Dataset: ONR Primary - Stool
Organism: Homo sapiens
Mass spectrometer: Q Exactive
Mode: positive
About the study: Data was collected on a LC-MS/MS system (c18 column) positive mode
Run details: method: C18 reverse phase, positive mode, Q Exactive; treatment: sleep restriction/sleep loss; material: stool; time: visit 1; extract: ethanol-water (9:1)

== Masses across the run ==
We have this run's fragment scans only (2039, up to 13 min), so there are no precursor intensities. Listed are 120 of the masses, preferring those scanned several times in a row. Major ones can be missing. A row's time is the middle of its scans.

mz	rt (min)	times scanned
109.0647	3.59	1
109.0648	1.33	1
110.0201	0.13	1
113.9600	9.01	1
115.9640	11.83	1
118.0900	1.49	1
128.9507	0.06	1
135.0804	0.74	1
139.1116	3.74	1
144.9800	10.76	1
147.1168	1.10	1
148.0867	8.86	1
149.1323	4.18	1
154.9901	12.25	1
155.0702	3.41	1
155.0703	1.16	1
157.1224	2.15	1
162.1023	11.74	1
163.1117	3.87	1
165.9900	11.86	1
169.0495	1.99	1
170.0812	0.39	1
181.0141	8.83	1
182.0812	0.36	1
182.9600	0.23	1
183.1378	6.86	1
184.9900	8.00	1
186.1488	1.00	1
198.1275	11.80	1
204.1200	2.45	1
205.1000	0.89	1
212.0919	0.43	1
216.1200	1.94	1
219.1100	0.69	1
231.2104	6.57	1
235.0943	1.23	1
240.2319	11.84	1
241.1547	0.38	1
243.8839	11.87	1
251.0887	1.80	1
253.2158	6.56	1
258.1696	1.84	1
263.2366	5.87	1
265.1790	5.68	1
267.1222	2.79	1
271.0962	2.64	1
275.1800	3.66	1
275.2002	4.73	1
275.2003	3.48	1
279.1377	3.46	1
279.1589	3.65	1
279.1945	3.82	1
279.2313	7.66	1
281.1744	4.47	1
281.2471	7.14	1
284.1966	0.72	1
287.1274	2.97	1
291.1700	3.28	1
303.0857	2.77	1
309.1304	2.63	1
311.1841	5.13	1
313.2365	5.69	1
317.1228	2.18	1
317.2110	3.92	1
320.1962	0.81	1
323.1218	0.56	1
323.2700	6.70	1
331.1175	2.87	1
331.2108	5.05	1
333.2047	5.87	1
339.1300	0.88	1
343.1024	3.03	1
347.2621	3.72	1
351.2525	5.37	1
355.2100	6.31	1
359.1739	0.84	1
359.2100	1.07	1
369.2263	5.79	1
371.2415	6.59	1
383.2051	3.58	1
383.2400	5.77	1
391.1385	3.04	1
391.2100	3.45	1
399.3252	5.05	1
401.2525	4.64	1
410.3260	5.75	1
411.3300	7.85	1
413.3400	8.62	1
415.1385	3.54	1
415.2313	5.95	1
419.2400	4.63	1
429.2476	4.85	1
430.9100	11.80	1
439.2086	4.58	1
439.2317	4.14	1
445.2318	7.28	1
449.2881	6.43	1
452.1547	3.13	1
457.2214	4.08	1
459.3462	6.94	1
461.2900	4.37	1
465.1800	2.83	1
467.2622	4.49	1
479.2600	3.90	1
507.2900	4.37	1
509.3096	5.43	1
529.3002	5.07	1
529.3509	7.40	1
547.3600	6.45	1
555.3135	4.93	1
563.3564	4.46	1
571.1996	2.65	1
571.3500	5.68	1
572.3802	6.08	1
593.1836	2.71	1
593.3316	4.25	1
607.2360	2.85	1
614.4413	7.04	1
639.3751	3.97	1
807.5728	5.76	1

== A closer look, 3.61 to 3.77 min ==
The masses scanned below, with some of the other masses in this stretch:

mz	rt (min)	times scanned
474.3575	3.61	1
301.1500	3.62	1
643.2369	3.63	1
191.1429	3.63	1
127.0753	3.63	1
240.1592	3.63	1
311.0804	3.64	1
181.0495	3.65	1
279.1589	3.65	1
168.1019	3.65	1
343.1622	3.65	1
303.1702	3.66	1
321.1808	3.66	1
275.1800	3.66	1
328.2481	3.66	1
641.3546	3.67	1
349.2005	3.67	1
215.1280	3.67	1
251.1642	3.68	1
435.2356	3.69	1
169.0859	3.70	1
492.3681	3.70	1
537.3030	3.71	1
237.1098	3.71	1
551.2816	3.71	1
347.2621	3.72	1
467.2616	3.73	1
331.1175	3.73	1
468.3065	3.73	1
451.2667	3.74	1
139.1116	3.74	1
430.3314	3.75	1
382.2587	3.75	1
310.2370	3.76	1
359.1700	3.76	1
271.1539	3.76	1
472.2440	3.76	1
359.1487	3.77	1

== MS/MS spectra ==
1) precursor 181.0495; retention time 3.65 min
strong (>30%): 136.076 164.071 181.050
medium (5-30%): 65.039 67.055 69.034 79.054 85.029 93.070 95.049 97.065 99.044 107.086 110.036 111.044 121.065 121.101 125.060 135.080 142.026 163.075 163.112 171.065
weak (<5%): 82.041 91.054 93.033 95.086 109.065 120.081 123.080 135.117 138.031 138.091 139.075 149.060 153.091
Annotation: The ion is C9H9O4+.

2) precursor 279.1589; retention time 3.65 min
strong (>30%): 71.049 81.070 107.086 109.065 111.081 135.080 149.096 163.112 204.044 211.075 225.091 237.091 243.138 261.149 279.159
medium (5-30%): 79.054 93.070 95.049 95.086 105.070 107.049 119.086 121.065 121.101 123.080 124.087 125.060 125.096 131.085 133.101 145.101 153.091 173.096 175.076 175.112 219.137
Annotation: Ion C16H23O4+, likely [M+H]+ of C16H22O4; structure open. (p = 0.80).
Fragment ions:
- 71.049 = C4H7O+
- 79.054 = C6H7+
- 81.070 = C6H9+
- 93.070 = C7H9+
- 95.049 = C6H7O+
- 95.086 = C7H11+
- 105.070 = C8H9+
- 107.049 = C7H7O+
- 107.086 = C8H11+
- 109.065 = C7H9O+
- 111.081 = C7H11O+
- 119.086 = C9H11+
- 121.065 = C8H9O+
- 125.060 = C7H9O2+
- 131.085 = C10H11+
- 145.101 = C11H13+
- 153.091 = C9H13O2+
- 163.112 = C11H15O+
- 173.096 = C12H13O+
- 175.076 = C11H11O2+
- 175.112 = C12H15O+
- 219.137 = C14H19O2+ loss of C2H4O2
- 243.138 = C16H19O2+ loss of 2 H2O
- 261.149 = C16H21O3+ loss of H2O
- 279.159 = C16H23O4+ (precursor)

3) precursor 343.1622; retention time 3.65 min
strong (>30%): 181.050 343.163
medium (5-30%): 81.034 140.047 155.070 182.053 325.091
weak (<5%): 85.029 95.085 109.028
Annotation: Ion C17H24N2NaO4+, likely [M+Na]+ of C17H24N2O4; structure open. Another ion of the same compound would help confirm this. (p = 0.86).
Fragment ions:
- 81.034 = C5H5O+
- 85.029 = C4H5O2+
- 95.085 = C7H11+
- 109.028 = C6H5O2+
- 140.047 = C8H7NNa+
- 155.070 = C8H11O3+
- 181.050 = C9H9O4+
- 343.163 = C17H24N2NaO4+ (precursor)

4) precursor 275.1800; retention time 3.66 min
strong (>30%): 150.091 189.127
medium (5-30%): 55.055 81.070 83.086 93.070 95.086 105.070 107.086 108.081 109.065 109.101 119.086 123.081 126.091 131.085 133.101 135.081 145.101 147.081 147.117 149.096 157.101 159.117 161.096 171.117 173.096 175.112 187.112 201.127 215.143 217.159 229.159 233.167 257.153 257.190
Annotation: By mass alone: 171.117 C13H15+, 157.101 C12H13+, 145.101 C11H13+, 131.085 C10H11+, 126.091 C7H12NO+, 119.086 C9H11+, 109.101 C8H13+, 105.070 C8H9+, 95.086 C7H11+, 93.070 C7H9+, 83.086 C6H11+, 81.070 C6H9+, 55.055 C4H7+. No confident formula. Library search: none.

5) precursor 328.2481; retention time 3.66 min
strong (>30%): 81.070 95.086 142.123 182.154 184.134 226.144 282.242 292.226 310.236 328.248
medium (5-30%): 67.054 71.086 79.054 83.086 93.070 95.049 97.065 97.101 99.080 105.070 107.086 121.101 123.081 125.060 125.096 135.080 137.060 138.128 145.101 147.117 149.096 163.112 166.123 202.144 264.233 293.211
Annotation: The ion is C18H34NO4+. (p = 0.98).
Fragment ions:
- 67.054 = C5H7+
- 71.086 = C5H11+
- 79.054 = C6H7+
- 81.070 = C6H9+
- 83.086 = C6H11+
- 93.070 = C7H9+
- 95.049 = C6H7O+
- 95.086 = C7H11+
- 97.065 = C6H9O+
- 97.101 = C7H13+
- 99.080 = C6H11O+
- 105.070 = C8H9+
- 107.086 = C8H11+
- 125.060 = C7H9O2+
- 137.060 = C8H9O2+
- 138.128 = C9H16N+
- 142.123 = C8H16NO+
- 145.101 = C11H13+
- 147.117 = C11H15+
- 163.112 = C11H15O+
- 166.123 = C10H16NO+
- 182.154 = C11H20NO+
- 184.134 = C10H18NO2+
- 202.144 = C10H20NO3+
- 226.144 = C12H20NO3+
- 264.233 = C17H30NO+ loss of CH2O2 + H2O
- 282.242 = C17H32NO2+ loss of CH2O2
- 292.226 = C18H30NO2+ loss of 2 H2O
- 293.211 = C18H29O3+ loss of H2O + NH3
- 310.236 = C18H32NO3+ loss of H2O
- 328.248 = C18H34NO4+ (precursor)

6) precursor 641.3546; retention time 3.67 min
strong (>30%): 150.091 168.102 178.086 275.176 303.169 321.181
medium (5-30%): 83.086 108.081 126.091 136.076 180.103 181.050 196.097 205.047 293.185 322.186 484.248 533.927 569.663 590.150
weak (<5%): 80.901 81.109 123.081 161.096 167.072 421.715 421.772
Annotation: Comes out with scan 3, and together they fit one molecule, C17H24N2O4, as [M+Na]+ there and [2M+H]+ here. So this ion is probably C34H49N4O8+.
Fragment ions:
- 83.086 = C6H11+
- 108.081 = C7H10N+
- 126.091 = C7H12NO+
- 136.076 = C8H10NO+
- 150.091 = C9H12NO+
- 161.096 = C11H13O+
- 168.102 = C9H14NO2+
- 178.086 = C10H12NO2+
- 196.097 = C10H14NO3+
- 275.176 = C16H23N2O2+
- 293.185 = C16H25N2O3+
- 303.169 = C17H23N2O3+
- 321.181 = C17H25N2O4+
- 484.248 = C31H34NO4+

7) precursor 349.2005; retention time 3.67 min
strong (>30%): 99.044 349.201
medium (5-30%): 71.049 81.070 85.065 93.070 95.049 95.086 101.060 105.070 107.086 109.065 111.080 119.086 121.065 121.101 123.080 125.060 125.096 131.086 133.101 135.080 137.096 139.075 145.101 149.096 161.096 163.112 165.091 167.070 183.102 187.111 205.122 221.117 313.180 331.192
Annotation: The ion is C20H29O5+. A better scan would help confirm this. (p = 0.96).
Fragment ions:
- 71.049 = C4H7O+
- 81.070 = C6H9+
- 85.065 = C5H9O+
- 93.070 = C7H9+
- 95.049 = C6H7O+
- 95.086 = C7H11+
- 99.044 = C5H7O2+
- 101.060 = C5H9O2+
- 105.070 = C8H9+
- 107.086 = C8H11+
- 109.065 = C7H9O+
- 111.080 = C7H11O+
- 119.086 = C9H11+
- 121.065 = C8H9O+
- 125.060 = C7H9O2+
- 131.086 = C10H11+
- 137.096 = C9H13O+
- 139.075 = C8H11O2+
- 145.101 = C11H13+
- 161.096 = C11H13O+
- 163.112 = C11H15O+
- 165.091 = C10H13O2+
- 167.070 = C9H11O3+
- 183.102 = C10H15O3+
- 187.111 = C13H15O+
- 205.122 = C13H17O2+
- 221.117 = C13H17O3+
- 313.180 = C20H25O3+ loss of 2 H2O
- 331.192 = C20H27O4+ loss of H2O
- 349.201 = C20H29O5+ (precursor)

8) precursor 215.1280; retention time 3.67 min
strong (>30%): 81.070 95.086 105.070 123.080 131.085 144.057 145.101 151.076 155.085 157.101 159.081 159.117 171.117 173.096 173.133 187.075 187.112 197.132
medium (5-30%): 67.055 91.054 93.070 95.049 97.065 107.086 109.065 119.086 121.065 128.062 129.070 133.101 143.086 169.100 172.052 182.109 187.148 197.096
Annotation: The ion is C11H19O4+. A better scan would help confirm this.

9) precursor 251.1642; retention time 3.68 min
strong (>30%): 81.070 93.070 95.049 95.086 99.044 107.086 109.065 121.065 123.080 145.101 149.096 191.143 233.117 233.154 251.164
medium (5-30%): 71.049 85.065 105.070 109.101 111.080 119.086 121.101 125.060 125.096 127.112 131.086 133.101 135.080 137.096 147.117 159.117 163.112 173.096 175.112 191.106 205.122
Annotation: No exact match. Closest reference: Dihydroartemisinin, CC1CCC2C(C)C(O)OC3OC4(C)CCC1C32OO4 ([M+H-2H2O]+ 249.1485), shifted by +2.0157 (+H2). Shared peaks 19, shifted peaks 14. Ion formula C15H23O3+. The link is tentative.
Fragment ions:
- 71.049 = C4H7O+
- 81.070 = C6H9+
- 85.065 = C5H9O+
- 93.070 = C7H9+
- 95.049 = C6H7O+
- 95.086 = C7H11+
- 105.070 = C8H9+
- 107.086 = C8H11+
- 109.065 = C7H9O+
- 109.101 = C8H13+
- 111.080 = C7H11O+
- 119.086 = C9H11+
- 121.065 = C8H9O+
- 125.060 = C7H9O2+
- 131.086 = C10H11+
- 137.096 = C9H13O+
- 145.101 = C11H13+
- 147.117 = C11H15+
- 159.117 = C12H15+ loss of C3H8O3
- 163.112 = C11H15O+ loss of C4H8O2
- 173.096 = C12H13O+
- 175.112 = C12H15O+ loss of C3H8O2
- 191.106 = C12H15O2+ loss of C3H8O
- 191.143 = C13H19O+ loss of C2H4O2
- 233.154 = C15H21O2+ loss of H2O
- 251.164 = C15H23O3+ (precursor)

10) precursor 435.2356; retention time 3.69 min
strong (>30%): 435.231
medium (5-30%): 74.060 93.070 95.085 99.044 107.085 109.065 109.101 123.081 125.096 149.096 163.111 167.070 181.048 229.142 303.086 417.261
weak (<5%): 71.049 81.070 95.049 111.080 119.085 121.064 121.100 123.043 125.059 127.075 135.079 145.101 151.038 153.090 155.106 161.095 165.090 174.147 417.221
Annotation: By mass alone: 145.101 C11H13+, 119.085 C9H11+, 109.101 C8H13+, 109.065 C7H9O+, 107.085 C8H11+, 99.044 C5H7O2+, 95.085 C7H11+, 93.070 C7H9+, 81.070 C6H9+, 74.060 C3H8NO+, 71.049 C4H7O+. No confident formula. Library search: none.

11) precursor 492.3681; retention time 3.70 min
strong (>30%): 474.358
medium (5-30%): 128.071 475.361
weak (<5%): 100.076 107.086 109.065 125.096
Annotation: Ion C29H50NO5+, likely [M+H]+ of C29H49NO5; structure open. (p = 0.85). Likely class: Steroids and steroid derivatives.
Fragment ions:
- 100.076 = C5H10NO+
- 107.086 = C8H11+
- 109.065 = C7H9O+
- 128.071 = C6H10NO2+
- 474.358 = C29H48NO4+ loss of H2O

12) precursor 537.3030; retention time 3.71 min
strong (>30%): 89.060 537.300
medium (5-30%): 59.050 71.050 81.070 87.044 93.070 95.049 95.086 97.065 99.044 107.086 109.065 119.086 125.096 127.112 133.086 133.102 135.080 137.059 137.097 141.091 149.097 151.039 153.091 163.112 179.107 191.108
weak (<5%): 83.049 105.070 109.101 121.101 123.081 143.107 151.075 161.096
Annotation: By mass alone: 163.112 C11H15O+, 143.107 C8H15O2+, 141.091 C8H13O2+, 137.097 C9H13O+, 127.112 C8H15O+, 119.086 C9H11+, 109.101 C8H13+, 109.065 C7H9O+, 107.086 C8H11+, 105.070 C8H9+, 99.044 C5H7O2+, 97.065 C6H9O+, 95.086 C7H11+, 95.049 C6H7O+, 93.070 C7H9+, 89.060 C4H9O2+, 87.044 C4H7O2+, 83.049 C5H7O+, 81.070 C6H9+, 71.050 C4H7O+, 59.050 C3H7O+. Candidate ion formulas, none certain: C29H45O9+ 0.22. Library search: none.

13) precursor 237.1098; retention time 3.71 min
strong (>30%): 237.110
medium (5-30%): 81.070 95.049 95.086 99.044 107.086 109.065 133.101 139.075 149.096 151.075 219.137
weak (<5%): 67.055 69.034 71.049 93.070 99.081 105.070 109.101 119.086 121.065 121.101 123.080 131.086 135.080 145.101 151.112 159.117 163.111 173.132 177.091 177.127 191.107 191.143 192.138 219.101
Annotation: Ion C11H18NaO4+, likely [M+Na]+ of C11H18O4; structure open. (p = 0.76).
Fragment ions:
- 67.055 = C5H7+
- 69.034 = C4H5O+
- 71.049 = C4H7O+
- 81.070 = C6H9+
- 93.070 = C7H9+
- 95.049 = C6H7O+
- 95.086 = C7H11+
- 99.044 = C5H7O2+
- 99.081 = C6H11O+
- 105.070 = C8H9+
- 107.086 = C8H11+
- 109.065 = C7H9O+
- 109.101 = C8H13+
- 119.086 = C9H11+
- 121.065 = C8H9O+
- 131.086 = C10H11+
- 139.075 = C8H11O2+ loss of C3H7NaO2
- 145.101 = C11H13+
- 151.075 = C9H11O2+
- 151.112 = C10H15O+ loss of CH3NaO3
- 163.111 = C11H15O+
- 177.091 = C11H13O2+
- 237.110 = C11H18NaO4+ (precursor)

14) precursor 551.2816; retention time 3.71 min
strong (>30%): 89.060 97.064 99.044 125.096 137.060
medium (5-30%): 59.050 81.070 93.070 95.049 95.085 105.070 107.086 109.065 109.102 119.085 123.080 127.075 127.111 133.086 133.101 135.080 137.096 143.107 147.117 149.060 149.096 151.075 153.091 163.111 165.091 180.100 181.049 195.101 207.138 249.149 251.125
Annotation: By mass alone: 147.117 C11H15+, 143.107 C8H15O2+, 137.096 C9H13O+, 127.075 C7H11O2+, 119.085 C9H11+, 109.102 C8H13+, 109.065 C7H9O+, 107.086 C8H11+, 105.070 C8H9+, 99.044 C5H7O2+, 95.085 C7H11+, 95.049 C6H7O+, 93.070 C7H9+, 89.060 C4H9O2+, 81.070 C6H9+, 59.050 C3H7O+. Candidate ion formulas, none certain: C27H44NaO10+ 0.27. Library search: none.

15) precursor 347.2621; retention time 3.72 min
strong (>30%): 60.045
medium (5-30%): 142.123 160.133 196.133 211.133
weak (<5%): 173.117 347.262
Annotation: By mass alone: 142.123 C8H16NO+, 60.045 C2H6NO+. No confident formula. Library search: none.

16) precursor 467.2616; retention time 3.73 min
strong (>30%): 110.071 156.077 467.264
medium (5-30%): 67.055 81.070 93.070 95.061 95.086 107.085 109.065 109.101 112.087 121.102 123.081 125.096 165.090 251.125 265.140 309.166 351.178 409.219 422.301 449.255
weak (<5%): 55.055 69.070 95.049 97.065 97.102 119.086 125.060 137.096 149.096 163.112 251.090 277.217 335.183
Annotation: Tentative composition C23H40NaO8+. A better scan would help confirm this.

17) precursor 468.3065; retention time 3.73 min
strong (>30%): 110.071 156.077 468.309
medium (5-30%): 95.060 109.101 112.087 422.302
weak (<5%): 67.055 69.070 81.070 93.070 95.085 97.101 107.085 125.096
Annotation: Ion C24H42N3O6+, likely [M+H]+ of C24H41N3O6; structure open. (p = 0.94).
Fragment ions:
- 67.055 = C5H7+
- 69.070 = C5H9+
- 81.070 = C6H9+
- 93.070 = C7H9+
- 95.060 = C5H7N2+
- 95.085 = C7H11+
- 97.101 = C7H13+
- 107.085 = C8H11+
- 109.101 = C8H13+
- 110.071 = C5H8N3+
- 112.087 = C5H10N3+
- 156.077 = C6H10N3O2+
- 422.302 = C23H40N3O4+ loss of CH2O2
- 468.309 = C24H42N3O6+ (precursor)

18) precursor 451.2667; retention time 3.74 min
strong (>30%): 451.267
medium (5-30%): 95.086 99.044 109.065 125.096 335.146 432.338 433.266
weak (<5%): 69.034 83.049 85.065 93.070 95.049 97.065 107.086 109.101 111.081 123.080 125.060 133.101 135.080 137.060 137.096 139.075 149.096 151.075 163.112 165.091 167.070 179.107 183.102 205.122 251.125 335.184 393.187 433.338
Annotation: By mass alone: 163.112 C11H15O+, 137.096 C9H13O+, 125.060 C7H9O2+, 111.081 C7H11O+, 109.101 C8H13+, 109.065 C7H9O+, 107.086 C8H11+, 99.044 C5H7O2+, 97.065 C6H9O+, 95.086 C7H11+, 95.049 C6H7O+, 93.070 C7H9+, 85.065 C5H9O+, 83.049 C5H7O+, 69.034 C4H5O+. No confident formula. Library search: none.

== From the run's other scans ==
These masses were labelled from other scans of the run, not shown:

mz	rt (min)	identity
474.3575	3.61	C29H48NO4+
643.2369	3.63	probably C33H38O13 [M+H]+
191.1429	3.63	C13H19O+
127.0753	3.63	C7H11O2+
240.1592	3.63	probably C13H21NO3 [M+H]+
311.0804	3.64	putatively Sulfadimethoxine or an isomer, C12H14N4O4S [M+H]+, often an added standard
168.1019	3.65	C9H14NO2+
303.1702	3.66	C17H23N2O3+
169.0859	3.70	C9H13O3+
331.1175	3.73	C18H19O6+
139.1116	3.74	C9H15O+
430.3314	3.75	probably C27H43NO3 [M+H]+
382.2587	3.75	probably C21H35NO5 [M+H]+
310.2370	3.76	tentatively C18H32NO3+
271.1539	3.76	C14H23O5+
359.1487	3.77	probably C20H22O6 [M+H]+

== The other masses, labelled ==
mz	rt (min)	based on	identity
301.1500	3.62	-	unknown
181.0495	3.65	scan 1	probably C9H9O4+
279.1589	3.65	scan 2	probably C16H22O4 [M+H]+
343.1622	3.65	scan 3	probably C17H24N2O4 [M+Na]+
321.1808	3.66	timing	probably [M+H]+ of the molecule that gives 343.1622 (C17H24N2O4)
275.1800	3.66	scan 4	unknown
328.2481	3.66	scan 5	C18H34NO4+
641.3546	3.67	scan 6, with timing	probably [2M+H]+ of the molecule that gives 343.1622 (C17H24N2O4)
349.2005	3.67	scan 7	probably C20H29O5+
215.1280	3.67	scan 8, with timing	probably [M+H]+ of the molecule that gives 237.1098 (C11H18O4)
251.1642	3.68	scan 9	C15H23O3+
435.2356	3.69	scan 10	unknown
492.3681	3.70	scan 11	probably C29H49NO5 [M+H]+
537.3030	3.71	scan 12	unknown
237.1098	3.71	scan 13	probably C11H18O4 [M+Na]+
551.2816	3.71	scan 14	unknown
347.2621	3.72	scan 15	unknown
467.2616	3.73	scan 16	tentatively C23H40NaO8+
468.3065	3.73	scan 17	probably C24H41N3O6 [M+H]+
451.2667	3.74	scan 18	unknown
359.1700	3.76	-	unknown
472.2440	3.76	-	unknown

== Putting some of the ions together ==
- At 3.65 min, 3 masses probably come from one molecule, C17H24N2O4: 343.1622 [M+Na]+, 321.1808 [M+H]+ and 641.3546 [2M+H]+.
- At 3.71 min, 2 masses probably come from one molecule, C11H18O4: 237.1098 [M+Na]+ and 215.1280 [M+H]+.